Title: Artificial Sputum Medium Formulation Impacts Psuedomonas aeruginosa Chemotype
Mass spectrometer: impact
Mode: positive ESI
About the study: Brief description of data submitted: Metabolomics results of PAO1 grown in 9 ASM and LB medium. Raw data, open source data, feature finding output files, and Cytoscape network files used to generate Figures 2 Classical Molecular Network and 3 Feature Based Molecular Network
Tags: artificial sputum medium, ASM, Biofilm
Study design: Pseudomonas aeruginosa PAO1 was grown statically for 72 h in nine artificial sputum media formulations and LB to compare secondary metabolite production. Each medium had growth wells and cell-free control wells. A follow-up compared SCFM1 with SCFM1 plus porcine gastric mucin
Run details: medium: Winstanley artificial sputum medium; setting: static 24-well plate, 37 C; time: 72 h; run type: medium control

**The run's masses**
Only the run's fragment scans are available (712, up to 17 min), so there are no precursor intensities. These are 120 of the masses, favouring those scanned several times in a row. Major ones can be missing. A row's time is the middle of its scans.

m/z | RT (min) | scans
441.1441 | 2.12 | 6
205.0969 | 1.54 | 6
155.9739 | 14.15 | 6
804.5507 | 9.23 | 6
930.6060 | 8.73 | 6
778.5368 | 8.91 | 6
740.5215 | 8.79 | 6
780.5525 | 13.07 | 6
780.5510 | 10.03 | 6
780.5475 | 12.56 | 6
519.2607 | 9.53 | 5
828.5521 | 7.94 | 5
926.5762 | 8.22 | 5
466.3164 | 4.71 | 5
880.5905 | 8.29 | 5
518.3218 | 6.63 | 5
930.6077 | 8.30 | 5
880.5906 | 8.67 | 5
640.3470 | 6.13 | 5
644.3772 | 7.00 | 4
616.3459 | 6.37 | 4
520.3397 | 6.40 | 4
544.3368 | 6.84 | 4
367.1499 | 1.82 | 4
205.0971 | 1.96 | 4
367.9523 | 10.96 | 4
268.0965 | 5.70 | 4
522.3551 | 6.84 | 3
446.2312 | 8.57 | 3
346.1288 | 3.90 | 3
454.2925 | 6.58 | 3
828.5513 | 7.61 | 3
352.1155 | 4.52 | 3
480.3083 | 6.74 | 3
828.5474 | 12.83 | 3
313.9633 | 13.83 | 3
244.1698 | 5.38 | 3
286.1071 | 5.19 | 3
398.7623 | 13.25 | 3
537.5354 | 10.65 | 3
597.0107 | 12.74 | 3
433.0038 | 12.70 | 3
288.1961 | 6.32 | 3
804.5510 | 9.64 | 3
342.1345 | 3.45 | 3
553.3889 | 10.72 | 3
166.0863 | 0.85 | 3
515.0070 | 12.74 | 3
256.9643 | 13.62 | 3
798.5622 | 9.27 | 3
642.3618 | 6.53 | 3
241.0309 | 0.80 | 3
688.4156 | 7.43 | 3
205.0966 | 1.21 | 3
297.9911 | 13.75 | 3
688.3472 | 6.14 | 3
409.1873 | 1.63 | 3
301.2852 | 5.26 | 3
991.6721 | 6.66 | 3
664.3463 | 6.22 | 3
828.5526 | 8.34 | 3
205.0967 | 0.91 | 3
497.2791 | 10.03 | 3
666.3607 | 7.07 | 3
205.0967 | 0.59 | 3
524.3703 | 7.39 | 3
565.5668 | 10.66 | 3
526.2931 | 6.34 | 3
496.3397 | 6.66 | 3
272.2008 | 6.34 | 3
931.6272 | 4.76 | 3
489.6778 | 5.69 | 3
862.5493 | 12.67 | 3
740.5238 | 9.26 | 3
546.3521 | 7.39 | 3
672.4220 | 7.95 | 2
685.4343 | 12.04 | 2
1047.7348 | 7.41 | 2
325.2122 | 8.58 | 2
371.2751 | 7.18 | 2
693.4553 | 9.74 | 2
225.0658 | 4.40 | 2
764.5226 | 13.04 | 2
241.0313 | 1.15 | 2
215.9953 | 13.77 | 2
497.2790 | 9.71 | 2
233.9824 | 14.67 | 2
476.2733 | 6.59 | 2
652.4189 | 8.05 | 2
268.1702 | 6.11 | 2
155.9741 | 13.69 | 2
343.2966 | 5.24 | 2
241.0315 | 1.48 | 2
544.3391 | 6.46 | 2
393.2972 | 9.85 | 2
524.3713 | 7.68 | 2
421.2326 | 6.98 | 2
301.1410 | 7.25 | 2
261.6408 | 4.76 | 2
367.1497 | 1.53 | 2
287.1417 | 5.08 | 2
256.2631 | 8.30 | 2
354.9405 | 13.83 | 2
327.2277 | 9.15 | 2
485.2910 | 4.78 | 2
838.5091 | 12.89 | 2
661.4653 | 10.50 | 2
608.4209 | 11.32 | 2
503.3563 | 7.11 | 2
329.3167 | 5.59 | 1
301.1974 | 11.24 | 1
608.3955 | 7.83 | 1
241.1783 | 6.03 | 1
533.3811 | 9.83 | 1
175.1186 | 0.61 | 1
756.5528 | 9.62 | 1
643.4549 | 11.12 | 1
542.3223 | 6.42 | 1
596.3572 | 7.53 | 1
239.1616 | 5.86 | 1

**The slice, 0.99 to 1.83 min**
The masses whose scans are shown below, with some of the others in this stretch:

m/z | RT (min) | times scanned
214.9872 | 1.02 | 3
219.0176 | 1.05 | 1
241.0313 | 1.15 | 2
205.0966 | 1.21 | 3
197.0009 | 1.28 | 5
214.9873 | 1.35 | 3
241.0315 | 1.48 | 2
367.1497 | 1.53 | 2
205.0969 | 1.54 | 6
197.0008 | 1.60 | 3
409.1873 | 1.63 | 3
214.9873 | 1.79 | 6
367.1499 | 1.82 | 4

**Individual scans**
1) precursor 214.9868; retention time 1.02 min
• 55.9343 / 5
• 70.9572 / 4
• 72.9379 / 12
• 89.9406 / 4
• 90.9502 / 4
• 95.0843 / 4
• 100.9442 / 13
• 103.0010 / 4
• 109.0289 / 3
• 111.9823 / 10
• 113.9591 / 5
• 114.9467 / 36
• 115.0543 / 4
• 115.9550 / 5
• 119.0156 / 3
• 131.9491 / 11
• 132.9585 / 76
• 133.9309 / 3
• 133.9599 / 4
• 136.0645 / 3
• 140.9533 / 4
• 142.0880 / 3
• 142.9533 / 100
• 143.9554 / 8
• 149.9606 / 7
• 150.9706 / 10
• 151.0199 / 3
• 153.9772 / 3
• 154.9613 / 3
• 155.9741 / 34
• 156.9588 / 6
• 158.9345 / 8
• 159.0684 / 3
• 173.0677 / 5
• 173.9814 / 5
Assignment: Reads as inorganic or metal-containing ion.

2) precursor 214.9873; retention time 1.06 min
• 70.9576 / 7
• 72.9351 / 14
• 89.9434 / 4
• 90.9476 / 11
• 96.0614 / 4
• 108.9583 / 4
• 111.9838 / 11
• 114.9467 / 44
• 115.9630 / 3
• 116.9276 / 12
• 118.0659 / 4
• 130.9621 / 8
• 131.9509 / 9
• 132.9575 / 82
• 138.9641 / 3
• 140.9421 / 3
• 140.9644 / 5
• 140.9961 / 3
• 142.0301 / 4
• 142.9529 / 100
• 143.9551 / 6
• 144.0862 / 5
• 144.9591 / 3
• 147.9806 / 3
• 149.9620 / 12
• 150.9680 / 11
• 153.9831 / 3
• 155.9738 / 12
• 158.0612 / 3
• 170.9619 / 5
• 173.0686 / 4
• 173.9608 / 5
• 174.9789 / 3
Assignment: Reads as inorganic or metal-containing ion.

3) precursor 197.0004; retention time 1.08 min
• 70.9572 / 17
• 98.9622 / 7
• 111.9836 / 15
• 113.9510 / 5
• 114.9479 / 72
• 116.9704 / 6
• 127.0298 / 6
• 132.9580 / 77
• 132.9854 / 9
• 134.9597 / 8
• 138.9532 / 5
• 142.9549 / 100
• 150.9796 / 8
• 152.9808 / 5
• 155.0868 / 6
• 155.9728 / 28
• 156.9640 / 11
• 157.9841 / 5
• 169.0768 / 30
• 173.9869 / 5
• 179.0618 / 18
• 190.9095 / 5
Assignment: Reads as inorganic or metal-containing ion.

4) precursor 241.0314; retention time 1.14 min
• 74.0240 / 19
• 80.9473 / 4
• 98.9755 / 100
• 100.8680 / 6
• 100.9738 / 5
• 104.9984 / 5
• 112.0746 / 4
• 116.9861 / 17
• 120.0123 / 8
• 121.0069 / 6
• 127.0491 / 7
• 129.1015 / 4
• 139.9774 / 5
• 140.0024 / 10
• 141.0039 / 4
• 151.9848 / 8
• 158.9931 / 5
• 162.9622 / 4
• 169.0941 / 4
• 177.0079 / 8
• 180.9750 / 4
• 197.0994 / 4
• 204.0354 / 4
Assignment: Best ion formula, uncertain: C6H13N2O4S2+. A better scan would help confirm this.

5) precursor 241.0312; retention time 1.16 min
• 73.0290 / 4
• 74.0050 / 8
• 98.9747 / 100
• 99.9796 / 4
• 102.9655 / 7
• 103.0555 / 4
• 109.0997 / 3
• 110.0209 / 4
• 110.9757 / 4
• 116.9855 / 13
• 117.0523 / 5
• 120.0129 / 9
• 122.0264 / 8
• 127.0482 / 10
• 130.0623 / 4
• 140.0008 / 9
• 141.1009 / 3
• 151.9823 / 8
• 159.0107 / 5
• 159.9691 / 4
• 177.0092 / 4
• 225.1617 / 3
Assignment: Likely Cystine, NC(CSSCC(N)C(=O)O)C(=O)O (C6H12N2O4S2, [M+H]+). Likely class: Carboxylic acids and derivatives.
Peaks:
73.0290 C3H5O2+
74.0050 C2H4NS+
98.9747 H3O4S+
122.0264 C3H8NO2S+
140.0008 C2H6NO4S+
151.9823 C3H6NO2S2+ loss of C3H7NO2
159.0107 C6H7O3S+
Ranked candidates for C6H12N2O4S2 [M+H]+:
Cystine, NC(CSSCC(N)C(=O)O)C(=O)O, p=88%
not listed, p=12%

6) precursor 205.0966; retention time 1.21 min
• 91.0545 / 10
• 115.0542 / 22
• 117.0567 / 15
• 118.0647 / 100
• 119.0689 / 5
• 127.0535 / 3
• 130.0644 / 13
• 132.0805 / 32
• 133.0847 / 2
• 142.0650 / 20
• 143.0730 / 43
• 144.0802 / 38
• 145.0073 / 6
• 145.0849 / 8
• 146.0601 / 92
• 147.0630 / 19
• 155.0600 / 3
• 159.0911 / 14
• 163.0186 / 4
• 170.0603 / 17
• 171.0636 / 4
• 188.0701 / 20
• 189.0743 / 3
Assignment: [M+H]+, C11H12N2O2, NC(Cc1c[nH]c2ccccc12)C(=O)O, Tryptophan [level 2].
Peaks:
91.0545 C7H7+
115.0542 C9H7+ loss of C2H6N2O2
117.0567 C8H7N+•
118.0647 C8H8N+ (piece *c1c[nH]c2ccccc12)
127.0535 C10H7+ loss of CH6N2O2
130.0644 C9H8N+ indolylmethyl (quinolinium)
132.0805 C9H10N+ (piece *Cc1c[nH]c2ccccc12)
142.0650 C10H8N+ loss of CH5NO2
143.0730 C10H9N+•
144.0802 C10H10N+ loss of CH3NO2
146.0601 C9H8NO+ loss of C2H5NO
159.0911 C10H11N2+ tryptophan immonium
170.0603 C11H8NO+ loss of H2O + NH3
188.0701 C11H10NO2+ loss of NH3

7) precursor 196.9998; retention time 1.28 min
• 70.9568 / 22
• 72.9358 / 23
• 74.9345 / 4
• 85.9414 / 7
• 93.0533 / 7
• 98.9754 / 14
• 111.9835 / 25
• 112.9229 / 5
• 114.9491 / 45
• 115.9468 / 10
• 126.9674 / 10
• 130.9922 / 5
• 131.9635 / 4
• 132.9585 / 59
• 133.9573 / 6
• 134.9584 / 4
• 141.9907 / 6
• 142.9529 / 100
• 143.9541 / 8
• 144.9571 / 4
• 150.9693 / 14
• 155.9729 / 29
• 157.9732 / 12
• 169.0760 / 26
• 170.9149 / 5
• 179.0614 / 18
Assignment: Reads as inorganic or metal-containing ion.

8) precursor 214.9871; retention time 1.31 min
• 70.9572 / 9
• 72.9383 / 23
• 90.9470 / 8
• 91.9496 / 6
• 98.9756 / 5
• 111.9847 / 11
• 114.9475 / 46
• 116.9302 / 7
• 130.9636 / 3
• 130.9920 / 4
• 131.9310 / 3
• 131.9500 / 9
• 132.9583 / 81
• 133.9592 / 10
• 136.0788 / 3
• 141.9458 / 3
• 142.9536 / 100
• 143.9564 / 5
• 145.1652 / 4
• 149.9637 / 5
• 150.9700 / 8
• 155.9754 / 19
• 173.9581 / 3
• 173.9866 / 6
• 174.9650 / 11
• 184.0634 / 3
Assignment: Reads as inorganic or metal-containing ion.

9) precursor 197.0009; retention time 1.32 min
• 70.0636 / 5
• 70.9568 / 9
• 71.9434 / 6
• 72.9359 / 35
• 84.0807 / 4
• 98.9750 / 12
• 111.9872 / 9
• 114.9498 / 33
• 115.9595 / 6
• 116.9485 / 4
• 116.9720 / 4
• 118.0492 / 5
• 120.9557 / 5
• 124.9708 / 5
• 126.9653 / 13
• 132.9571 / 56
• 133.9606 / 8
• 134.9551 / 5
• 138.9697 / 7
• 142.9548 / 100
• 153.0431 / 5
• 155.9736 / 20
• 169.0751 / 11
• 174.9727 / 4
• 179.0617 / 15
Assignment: Reads as inorganic or metal-containing ion.

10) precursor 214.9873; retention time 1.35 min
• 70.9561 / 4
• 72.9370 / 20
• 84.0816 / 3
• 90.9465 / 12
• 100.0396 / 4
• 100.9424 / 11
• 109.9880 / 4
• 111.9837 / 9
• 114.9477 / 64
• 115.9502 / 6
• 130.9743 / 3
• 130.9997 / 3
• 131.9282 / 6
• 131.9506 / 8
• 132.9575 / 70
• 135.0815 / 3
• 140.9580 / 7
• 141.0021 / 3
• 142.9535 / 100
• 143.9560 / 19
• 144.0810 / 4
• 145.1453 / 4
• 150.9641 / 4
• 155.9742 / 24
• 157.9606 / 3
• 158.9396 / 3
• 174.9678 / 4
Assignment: Reads as inorganic or metal-containing ion.

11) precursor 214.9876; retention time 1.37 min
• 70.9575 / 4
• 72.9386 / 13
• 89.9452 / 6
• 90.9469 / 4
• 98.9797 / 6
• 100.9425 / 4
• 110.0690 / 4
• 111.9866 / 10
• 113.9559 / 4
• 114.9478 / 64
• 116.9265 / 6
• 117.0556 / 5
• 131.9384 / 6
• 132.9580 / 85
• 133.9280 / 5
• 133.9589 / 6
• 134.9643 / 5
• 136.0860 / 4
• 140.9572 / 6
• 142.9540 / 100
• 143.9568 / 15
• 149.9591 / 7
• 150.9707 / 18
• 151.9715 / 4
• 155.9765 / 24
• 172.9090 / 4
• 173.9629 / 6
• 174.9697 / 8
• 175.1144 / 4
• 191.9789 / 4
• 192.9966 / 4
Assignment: Reads as inorganic or metal-containing ion.

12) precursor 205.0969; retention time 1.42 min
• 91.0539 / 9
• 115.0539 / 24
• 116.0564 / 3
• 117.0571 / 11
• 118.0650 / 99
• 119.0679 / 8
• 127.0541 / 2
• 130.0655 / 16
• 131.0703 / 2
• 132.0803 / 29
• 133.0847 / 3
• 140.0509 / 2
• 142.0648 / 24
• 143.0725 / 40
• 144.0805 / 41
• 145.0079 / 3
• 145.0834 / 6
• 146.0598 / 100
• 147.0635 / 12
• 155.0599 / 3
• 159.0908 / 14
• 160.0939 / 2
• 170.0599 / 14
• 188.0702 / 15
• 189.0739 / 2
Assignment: [M+H]+, C11H12N2O2, NC(Cc1c[nH]c2ccccc12)C(=O)O, Tryptophan [level 2]. Class: Organoheterocyclic compounds > Indoles and derivatives.
Peaks:
91.0539 C7H7+
115.0539 C9H7+ loss of C2H6N2O2
117.0571 C8H7N+•
118.0650 C8H8N+ (piece *c1c[nH]c2ccccc12)
127.0541 C10H7+ loss of CH6N2O2
130.0655 C9H8N+ indolylmethyl (quinolinium)
132.0803 C9H10N+ (piece *Cc1c[nH]c2ccccc12)
142.0648 C10H8N+ loss of CH5NO2
143.0725 C10H9N+•
144.0805 C10H10N+ loss of CH3NO2
146.0598 C9H8NO+ loss of C2H5NO
159.0908 C10H11N2+ tryptophan immonium
170.0599 C11H8NO+ loss of H2O + NH3
188.0702 C11H10NO2+ loss of NH3

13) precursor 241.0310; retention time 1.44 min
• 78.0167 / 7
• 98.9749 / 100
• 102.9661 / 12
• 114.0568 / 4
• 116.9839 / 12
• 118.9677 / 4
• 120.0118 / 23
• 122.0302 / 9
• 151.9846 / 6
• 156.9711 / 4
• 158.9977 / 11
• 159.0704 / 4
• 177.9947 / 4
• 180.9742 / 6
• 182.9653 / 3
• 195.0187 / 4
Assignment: [M+H]+ of C6H12N2O4S2: Cystine, NC(CSSCC(N)C(=O)O)C(=O)O, or an isomer much like it. Likely class: Carboxylic acids and derivatives.
Peaks:
98.9749 H3O4S+
102.9661 C3H3S2+
120.0118 C3H6NO2S+
158.9977 C5H5NO3S+•
180.9742 C3H5N2O3S2+ loss of C3H8O
Ranked candidates for C6H12N2O4S2 [M+H]+:
Cystine, NC(CSSCC(N)C(=O)O)C(=O)O, p=35%
not listed, p=65%

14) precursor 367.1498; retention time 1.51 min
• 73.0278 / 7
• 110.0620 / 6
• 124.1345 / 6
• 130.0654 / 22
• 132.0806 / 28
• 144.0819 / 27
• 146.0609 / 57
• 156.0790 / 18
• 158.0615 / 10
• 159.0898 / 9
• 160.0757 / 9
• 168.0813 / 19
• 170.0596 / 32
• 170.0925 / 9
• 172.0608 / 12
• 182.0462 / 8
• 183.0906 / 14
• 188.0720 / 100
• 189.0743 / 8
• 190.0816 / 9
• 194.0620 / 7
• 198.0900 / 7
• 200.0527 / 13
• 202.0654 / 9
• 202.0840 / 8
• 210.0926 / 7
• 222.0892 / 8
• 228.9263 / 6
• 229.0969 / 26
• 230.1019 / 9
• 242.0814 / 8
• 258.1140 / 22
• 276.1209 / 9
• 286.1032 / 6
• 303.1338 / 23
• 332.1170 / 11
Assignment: Tentatively 1-beta-D-Glucopyranosyl-L-tryptophan, NC(Cc1cn(C2OC(CO)C(O)C(O)C2O)c2ccccc12)C(=O)O (C17H22N2O7, [M+H]+).

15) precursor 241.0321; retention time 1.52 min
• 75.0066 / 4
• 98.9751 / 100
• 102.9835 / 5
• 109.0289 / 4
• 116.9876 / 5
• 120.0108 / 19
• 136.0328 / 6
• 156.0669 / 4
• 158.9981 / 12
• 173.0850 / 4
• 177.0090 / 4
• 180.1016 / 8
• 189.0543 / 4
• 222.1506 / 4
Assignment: Tentatively Cystine, NC(CSSCC(N)C(=O)O)C(=O)O (C6H12N2O4S2, [M+H]+). A better scan would help confirm this.
Peaks:
75.0066 C2H3O3+
98.9751 H3O4S+
109.0289 C6H5O2+
120.0108 C3H6NO2S+
158.9981 C5H5NO3S+•
Ranked candidates for C6H12N2O4S2 [M+H]+:
Cystine, NC(CSSCC(N)C(=O)O)C(=O)O, p=58%
not listed, p=42%

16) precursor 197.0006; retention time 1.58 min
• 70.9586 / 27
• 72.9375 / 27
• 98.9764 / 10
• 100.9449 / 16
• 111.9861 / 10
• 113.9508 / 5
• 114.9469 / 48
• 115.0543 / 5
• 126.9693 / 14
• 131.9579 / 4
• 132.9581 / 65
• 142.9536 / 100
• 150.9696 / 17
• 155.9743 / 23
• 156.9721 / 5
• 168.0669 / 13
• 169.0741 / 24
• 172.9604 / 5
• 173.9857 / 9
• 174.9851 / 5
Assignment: Reads as inorganic or metal-containing ion.

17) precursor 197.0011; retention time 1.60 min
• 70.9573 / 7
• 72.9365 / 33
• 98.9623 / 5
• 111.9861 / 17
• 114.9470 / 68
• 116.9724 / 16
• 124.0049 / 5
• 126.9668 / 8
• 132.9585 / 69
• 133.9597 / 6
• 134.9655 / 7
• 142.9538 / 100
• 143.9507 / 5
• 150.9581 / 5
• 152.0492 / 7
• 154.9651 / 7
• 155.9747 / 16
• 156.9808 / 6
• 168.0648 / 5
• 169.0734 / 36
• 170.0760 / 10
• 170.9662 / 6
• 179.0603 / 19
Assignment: Reads as inorganic or metal-containing ion.

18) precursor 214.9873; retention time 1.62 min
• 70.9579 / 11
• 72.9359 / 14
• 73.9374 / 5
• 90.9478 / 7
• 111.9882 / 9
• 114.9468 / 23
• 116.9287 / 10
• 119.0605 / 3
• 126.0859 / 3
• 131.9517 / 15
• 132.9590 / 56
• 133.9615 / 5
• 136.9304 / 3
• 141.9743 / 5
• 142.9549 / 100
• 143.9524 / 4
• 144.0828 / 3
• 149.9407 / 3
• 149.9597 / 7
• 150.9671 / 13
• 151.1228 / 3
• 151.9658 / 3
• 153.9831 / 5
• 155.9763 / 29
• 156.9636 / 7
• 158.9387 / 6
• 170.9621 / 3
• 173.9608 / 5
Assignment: Reads as inorganic or metal-containing ion.

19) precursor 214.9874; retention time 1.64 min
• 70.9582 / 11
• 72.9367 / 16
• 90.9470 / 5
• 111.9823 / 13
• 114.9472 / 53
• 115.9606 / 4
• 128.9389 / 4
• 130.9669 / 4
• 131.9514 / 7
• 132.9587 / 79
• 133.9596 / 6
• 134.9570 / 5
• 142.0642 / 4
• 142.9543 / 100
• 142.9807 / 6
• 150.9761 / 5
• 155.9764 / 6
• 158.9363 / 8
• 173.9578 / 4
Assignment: Reads as inorganic or metal-containing ion.

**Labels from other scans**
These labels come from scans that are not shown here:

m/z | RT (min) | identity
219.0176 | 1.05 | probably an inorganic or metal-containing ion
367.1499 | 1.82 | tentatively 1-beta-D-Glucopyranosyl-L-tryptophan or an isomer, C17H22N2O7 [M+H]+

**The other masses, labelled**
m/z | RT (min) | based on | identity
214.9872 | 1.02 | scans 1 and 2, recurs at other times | probably an inorganic or metal-containing ion (perhaps background, or a peak's tail)
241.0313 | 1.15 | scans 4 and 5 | likely Cystine, C6H12N2O4S2 [M+H]+
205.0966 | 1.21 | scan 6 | putatively Tryptophan, C11H12N2O2 [M+H]+
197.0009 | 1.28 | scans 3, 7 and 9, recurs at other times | probably an inorganic or metal-containing ion (perhaps background, or a peak's tail)
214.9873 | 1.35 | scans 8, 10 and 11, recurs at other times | probably an inorganic or metal-containing ion (perhaps background, or a peak's tail)
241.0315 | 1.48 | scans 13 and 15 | Cystine or an isomer, C6H12N2O4S2 [M+H]+
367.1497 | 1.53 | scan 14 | tentatively 1-beta-D-Glucopyranosyl-L-tryptophan, C17H22N2O7 [M+H]+
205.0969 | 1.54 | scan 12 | putatively Tryptophan, C11H12N2O2 [M+H]+
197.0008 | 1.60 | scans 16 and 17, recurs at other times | probably an inorganic or metal-containing ion (perhaps background, or a peak's tail)
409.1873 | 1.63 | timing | probably [2M+H]+ of the molecule that gives 205.0969 (putatively Tryptophan)
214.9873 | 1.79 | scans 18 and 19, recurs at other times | probably an inorganic or metal-containing ion (perhaps background, or a peak's tail)

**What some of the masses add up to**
- At 1.54 min, 2 masses probably come from one molecule, putatively Tryptophan (C11H12N2O2): 205.0969 [M+H]+ and 409.1873 [2M+H]+.